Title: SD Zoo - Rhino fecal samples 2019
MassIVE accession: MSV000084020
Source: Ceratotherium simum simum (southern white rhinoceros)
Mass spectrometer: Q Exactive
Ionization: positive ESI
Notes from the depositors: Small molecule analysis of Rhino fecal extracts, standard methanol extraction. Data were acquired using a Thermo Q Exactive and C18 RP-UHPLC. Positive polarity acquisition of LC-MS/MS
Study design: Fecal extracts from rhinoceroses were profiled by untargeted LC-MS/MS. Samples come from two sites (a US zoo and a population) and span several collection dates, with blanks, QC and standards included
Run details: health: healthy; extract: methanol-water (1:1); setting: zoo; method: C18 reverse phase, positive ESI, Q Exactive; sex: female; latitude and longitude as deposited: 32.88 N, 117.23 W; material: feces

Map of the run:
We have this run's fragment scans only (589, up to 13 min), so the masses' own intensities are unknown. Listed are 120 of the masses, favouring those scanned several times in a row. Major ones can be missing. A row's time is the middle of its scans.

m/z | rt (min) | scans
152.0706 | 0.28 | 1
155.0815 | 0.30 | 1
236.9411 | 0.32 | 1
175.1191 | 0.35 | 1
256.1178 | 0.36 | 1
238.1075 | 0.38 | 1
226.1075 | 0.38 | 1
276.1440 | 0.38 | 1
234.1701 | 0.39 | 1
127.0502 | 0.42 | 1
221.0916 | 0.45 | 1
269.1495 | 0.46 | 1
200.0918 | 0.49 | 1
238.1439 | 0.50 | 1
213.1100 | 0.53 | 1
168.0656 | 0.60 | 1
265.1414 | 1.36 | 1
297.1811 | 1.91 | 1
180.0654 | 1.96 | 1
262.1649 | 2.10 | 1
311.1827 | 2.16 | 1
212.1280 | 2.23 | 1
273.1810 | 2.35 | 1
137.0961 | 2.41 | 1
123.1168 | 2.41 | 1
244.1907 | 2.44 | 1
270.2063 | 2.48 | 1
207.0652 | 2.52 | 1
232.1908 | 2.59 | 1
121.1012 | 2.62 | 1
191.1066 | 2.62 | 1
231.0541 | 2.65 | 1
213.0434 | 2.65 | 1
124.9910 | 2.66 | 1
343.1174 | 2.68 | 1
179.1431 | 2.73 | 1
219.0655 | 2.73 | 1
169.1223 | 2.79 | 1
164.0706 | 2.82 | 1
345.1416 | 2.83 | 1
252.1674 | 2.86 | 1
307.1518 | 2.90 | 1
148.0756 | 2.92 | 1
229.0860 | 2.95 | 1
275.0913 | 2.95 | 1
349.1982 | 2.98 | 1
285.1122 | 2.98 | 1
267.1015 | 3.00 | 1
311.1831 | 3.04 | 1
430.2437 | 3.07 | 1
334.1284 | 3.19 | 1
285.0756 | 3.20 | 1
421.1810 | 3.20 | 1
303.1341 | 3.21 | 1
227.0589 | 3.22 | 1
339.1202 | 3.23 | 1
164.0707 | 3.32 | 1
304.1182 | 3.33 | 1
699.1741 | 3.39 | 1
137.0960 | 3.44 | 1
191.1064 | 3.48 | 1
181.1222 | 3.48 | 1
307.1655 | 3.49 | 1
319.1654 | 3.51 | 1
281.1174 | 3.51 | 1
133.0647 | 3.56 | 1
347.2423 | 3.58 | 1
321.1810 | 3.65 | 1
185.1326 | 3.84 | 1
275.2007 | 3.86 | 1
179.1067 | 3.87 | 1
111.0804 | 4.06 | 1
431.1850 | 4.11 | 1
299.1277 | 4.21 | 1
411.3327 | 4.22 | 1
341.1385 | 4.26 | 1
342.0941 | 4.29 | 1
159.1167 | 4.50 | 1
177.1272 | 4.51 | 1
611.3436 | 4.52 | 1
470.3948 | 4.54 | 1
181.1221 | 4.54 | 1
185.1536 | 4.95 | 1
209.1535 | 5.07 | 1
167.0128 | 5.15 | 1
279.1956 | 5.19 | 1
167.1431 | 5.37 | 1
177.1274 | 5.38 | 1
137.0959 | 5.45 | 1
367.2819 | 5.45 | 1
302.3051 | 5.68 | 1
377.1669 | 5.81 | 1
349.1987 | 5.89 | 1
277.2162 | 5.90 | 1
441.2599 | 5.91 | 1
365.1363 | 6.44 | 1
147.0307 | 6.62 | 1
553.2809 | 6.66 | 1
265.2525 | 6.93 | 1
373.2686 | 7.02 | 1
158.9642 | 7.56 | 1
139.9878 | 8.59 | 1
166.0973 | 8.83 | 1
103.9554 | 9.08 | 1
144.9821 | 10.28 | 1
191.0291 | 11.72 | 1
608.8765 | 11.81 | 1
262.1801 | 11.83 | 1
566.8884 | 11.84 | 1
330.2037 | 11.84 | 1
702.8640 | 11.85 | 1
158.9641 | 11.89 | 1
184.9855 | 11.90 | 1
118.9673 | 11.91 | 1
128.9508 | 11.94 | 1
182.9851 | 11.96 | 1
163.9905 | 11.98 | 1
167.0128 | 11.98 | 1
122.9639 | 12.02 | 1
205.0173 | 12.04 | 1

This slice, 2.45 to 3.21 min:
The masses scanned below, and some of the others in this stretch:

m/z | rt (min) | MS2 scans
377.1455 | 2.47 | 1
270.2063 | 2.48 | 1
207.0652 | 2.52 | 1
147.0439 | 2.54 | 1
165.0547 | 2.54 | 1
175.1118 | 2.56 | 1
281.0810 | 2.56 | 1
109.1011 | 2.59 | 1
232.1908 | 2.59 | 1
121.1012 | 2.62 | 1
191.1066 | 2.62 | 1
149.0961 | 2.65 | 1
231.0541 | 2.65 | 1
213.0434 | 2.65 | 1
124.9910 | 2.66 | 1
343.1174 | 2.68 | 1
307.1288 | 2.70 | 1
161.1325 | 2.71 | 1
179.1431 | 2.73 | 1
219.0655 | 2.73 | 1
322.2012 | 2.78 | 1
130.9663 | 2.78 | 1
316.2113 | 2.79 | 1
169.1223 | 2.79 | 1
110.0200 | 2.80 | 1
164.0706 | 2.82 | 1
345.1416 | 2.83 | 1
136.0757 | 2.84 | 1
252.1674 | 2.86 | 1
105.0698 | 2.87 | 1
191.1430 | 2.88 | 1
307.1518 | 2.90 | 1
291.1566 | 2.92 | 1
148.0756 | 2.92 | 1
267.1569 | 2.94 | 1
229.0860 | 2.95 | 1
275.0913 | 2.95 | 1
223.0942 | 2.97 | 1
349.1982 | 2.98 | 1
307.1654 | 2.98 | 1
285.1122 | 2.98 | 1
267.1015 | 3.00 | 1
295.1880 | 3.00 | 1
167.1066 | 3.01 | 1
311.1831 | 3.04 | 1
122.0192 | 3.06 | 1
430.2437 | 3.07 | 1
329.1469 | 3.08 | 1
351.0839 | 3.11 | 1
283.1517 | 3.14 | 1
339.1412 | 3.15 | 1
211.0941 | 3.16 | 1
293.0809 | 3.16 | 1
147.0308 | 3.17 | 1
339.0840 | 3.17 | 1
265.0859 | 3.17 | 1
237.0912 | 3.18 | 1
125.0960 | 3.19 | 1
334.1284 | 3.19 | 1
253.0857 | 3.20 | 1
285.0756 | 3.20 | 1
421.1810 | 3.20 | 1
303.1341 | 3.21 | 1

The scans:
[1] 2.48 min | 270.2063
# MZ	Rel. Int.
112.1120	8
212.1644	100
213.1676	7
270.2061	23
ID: The ion is C15H28NO3+. Confidence 0.98.
Annotated peaks:
- m/z 112.1120 C7H14N+
- m/z 212.1644 C12H22NO2+
- m/z 270.2061 precursor

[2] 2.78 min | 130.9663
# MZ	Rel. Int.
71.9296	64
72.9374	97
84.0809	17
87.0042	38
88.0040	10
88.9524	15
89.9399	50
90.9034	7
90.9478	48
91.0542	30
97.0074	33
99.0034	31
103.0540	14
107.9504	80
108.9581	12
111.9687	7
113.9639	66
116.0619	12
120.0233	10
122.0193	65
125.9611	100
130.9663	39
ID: Likely iron adduct ion: FeC2H5NO2+. Confidence 0.97.

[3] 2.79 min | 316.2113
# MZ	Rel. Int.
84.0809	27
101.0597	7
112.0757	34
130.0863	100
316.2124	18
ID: C16H30NO5+; most likely C16H29NO5 as [M+H]+. No structure assigned. Confidence 0.73.
Annotated peaks:
- m/z 84.0809 C5H10N+
- m/z 101.0597 C5H9O2+
- m/z 112.0757 C6H10NO+
- m/z 130.0863 C6H12NO2+
- m/z 316.2124 precursor

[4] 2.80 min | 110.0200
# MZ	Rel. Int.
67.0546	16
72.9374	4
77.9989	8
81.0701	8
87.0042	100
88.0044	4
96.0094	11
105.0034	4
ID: Reads as inorganic or metal-containing ion. A better scan would help confirm this. Confidence 0.90.

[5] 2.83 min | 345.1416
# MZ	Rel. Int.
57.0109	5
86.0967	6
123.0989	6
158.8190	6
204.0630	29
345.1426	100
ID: The ion is C16H22N2NaO5+. A better scan would help confirm this. Confidence 0.94.
Annotated peaks:
- m/z 86.0967 C5H12N+
- m/z 204.0630 C9H11NNaO3+
- m/z 345.1426 precursor

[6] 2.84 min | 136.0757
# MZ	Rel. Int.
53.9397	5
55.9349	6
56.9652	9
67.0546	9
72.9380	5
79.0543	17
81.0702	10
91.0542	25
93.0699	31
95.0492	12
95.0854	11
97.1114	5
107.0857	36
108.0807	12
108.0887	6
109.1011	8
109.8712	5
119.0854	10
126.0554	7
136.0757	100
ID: The ion is C8H10NO+. Confidence 1.00.
Annotated peaks:
- m/z 67.0546 C5H7+
- m/z 79.0543 C6H7+
- m/z 81.0702 C6H9+
- m/z 91.0542 C7H7+
- m/z 93.0699 C7H9+
- m/z 95.0492 C6H7O+
- m/z 108.0807 C7H10N+
- m/z 136.0757 precursor

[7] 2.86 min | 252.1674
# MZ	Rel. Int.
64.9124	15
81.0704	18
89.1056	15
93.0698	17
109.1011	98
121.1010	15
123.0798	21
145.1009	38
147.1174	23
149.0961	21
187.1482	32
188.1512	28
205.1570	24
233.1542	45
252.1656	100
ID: Precursor loses CH2O2 + H2O to 188.1512. Fragments with one fitting formula: 109.1011 C8H13+. No formula scored well. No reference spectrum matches.

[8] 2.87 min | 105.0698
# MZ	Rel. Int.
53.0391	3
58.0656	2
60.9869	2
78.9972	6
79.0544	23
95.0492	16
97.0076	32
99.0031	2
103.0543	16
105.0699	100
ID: The ion is C8H9+.

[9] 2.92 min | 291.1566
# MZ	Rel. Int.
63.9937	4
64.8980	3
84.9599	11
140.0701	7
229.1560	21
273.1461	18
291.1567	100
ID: C15H24NaO4+; most likely C15H24O4 as [M+Na]+. No structure assigned. Confidence 0.98.
Annotated peaks:
- m/z 63.9937 C4O+•
- m/z 229.1560 C14H22NaO+
- m/z 273.1461 C15H22NaO3+
- m/z 291.1567 precursor

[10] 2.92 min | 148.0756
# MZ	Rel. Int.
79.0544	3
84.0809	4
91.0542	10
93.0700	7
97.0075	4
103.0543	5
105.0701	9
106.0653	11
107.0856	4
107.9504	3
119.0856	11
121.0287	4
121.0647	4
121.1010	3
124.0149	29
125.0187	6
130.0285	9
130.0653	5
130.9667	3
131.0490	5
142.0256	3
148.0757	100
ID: The ion is C9H10NO+.

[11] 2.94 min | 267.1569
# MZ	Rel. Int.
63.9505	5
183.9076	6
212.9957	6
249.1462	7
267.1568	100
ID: Best ion formula, uncertain: C13H24NaO4+. Possibly formed in the source.

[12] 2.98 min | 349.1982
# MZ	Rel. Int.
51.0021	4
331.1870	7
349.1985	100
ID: Best ion formula, uncertain: C18H30NaO5+. A better scan would help confirm this.

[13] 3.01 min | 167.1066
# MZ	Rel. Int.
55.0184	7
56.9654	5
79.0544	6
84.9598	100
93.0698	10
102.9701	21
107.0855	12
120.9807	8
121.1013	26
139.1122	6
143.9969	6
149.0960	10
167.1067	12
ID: The ion is C10H15O2+. Some main peaks are unassigned, so the spectrum may be mixed.

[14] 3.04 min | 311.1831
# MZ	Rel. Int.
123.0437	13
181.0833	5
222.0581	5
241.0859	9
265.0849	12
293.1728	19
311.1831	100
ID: Best ion formula, uncertain: C15H28NaO5+. Confidence 0.70.
Annotated peaks:
- m/z 123.0437 C7H7O2+
- m/z 181.0833 C8H14NaO3+
- m/z 293.1728 C15H26NaO4+
- m/z 311.1831 precursor

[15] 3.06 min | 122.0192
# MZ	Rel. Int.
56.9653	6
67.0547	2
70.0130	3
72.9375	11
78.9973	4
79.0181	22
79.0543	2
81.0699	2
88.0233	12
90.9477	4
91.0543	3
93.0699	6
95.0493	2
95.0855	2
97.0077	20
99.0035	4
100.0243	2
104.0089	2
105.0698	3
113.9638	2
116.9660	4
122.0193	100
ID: Precursor loses H2O to 104.0089. No formula scored well. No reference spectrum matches.

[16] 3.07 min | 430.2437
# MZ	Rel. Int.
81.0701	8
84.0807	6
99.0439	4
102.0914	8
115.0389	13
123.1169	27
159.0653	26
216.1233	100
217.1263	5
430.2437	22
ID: Likely COC(=O)CCC(=O)OCCN1C(C)(C)CC(OC(=O)CCC(=O)OC)CC1(C)C (C21H35NO8, [M+H]+). Confidence 0.78. Class: Carboxylic acids and derivatives.
Candidates for C21H35NO8 [M+H]+, with the chance of each:
- COC(=O)CCC(=O)OCCN1C(C)(C)CC(OC(=O)CCC(=O)OC)CC1(C)C: 0.78
- none of these: 0.22
Annotated peaks:
- m/z 81.0701 C6H9+
- m/z 84.0807 C5H10N+ tetrahydropyridinium (piperidine type)
- m/z 99.0439 C5H7O2+
- m/z 102.0914 C5H12NO+
- m/z 115.0389 C5H7O3+ from *C(=O)CCC(=O)OC
- m/z 123.1169 C9H15+
- m/z 159.0653 C7H11O4+ from *CCOC(=O)CCC(=O)OC
- m/z 216.1233 C10H18NO4+
- m/z 430.2437 precursor

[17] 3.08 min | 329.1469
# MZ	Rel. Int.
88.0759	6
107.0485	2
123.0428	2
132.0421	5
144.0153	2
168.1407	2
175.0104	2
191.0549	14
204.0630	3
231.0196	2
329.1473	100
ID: C16H22N2NaO4+; most likely C16H22N2O4 as [M+Na]+. No structure assigned. Confidence 0.73.
Annotated peaks:
- m/z 88.0759 C4H10NO+
- m/z 107.0485 C7H7O+
- m/z 132.0421 C6H7NNaO+
- m/z 191.0549 C8H10NNaO3+•
- m/z 204.0630 C9H11NNaO3+
- m/z 329.1473 precursor

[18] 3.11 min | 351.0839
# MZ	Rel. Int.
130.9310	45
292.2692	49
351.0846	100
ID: Best ion formula, uncertain: C18H16NaO6+. A better scan would help confirm this.

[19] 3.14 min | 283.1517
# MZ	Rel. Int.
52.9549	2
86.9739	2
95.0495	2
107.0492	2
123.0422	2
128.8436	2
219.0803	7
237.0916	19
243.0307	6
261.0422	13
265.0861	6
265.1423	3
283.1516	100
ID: Precursor loses H2O to 265.1423. No formula scored well. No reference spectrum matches.

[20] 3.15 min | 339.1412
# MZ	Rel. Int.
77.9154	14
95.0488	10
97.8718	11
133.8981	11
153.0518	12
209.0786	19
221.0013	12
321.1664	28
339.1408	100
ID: Best ion formula, uncertain: C15H24NaO7+. A better scan would help confirm this.

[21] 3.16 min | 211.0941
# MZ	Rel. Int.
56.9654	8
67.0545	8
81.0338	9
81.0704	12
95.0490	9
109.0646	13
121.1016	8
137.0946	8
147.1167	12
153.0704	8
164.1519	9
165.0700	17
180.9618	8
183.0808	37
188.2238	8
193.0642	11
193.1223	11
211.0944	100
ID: Best ion formula, uncertain: C9H16NaO4+. A better scan would help confirm this.

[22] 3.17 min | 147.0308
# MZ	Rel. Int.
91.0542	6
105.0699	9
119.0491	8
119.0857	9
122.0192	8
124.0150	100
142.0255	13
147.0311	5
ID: No formula scored well. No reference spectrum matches.

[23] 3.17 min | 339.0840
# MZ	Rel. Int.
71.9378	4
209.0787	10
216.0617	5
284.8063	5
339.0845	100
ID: Best ion formula, uncertain: C17H16NaO6+. A better scan would help confirm this.

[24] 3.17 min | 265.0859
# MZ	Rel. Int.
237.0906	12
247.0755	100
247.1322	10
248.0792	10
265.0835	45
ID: C17H13O3+; most likely C17H12O3 as [M+H]+. No structure assigned. A better scan would help confirm this. Confidence 0.75.
Annotated peaks:
- m/z 237.0906 C16H13O2+
- m/z 247.0755 C17H11O2+
- m/z 265.0835 precursor

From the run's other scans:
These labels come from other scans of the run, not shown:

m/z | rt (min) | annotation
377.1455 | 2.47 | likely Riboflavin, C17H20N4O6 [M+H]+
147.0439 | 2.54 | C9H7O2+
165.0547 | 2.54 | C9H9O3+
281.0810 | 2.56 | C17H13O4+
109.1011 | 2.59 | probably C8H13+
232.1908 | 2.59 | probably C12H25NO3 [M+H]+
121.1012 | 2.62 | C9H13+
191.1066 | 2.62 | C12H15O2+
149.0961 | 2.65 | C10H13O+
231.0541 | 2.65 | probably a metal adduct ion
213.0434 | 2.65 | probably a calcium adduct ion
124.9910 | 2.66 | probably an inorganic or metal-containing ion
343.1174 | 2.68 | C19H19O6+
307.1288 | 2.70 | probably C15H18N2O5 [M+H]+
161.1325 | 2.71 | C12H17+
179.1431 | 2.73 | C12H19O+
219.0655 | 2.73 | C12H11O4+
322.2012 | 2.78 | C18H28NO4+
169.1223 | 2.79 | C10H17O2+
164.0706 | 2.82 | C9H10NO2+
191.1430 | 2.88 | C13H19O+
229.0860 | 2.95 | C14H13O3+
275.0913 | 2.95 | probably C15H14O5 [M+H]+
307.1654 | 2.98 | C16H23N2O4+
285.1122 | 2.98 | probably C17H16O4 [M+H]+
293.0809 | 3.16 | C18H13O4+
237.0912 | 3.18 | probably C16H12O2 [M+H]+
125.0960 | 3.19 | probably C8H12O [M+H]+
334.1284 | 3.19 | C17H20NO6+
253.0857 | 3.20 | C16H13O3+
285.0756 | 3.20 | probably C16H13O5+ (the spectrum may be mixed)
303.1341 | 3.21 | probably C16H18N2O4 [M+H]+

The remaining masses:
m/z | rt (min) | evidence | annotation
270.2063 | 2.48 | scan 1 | C15H28NO3+
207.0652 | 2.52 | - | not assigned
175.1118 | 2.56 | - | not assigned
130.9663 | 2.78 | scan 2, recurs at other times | probably an iron adduct ion (perhaps background, or a peak's tail)
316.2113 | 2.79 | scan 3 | probably C16H29NO5 [M+H]+
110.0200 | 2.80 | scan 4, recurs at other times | probably an inorganic or metal-containing ion (perhaps background, or a peak's tail)
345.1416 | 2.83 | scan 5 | probably C16H22N2NaO5+
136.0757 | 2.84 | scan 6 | C8H10NO+
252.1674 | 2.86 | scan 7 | not assigned
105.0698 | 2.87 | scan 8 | probably C8H9+
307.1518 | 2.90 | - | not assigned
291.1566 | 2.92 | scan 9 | probably C15H24O4 [M+Na]+
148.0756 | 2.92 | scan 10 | probably C9H10NO+
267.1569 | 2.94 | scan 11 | tentatively C13H24NaO4+
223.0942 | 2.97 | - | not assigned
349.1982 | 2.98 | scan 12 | tentatively C18H30NaO5+
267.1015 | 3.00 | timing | probably [M+H-H2O]+ of the molecule that gives 285.1122 (C17H16O4)
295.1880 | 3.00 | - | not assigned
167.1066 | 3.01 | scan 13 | probably C10H15O2+ (the spectrum may be mixed)
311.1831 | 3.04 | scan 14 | tentatively C15H28NaO5+
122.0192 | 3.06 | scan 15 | not assigned
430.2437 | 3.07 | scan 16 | likely COC(=O)CCC(=O)OCCN1C(C)(C)CC(OC(=O)CCC(=O)OC)CC1(C)C, C21H35NO8 [M+H]+, usually a lab contaminant
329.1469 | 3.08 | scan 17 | probably C16H22N2O4 [M+Na]+
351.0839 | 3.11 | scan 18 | tentatively C18H16NaO6+
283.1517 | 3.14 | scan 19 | not assigned
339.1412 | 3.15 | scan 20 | tentatively C15H24NaO7+
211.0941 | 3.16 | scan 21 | tentatively C9H16NaO4+
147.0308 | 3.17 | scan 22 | not assigned
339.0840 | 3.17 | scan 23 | tentatively C17H16NaO6+
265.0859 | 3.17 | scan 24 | probably C17H12O3 [M+H]+
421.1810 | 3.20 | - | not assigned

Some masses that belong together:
- At 2.98 min, 2 masses probably come from one molecule, C17H16O4: 285.1122 [M+H]+ and 267.1015 [M+H-H2O]+.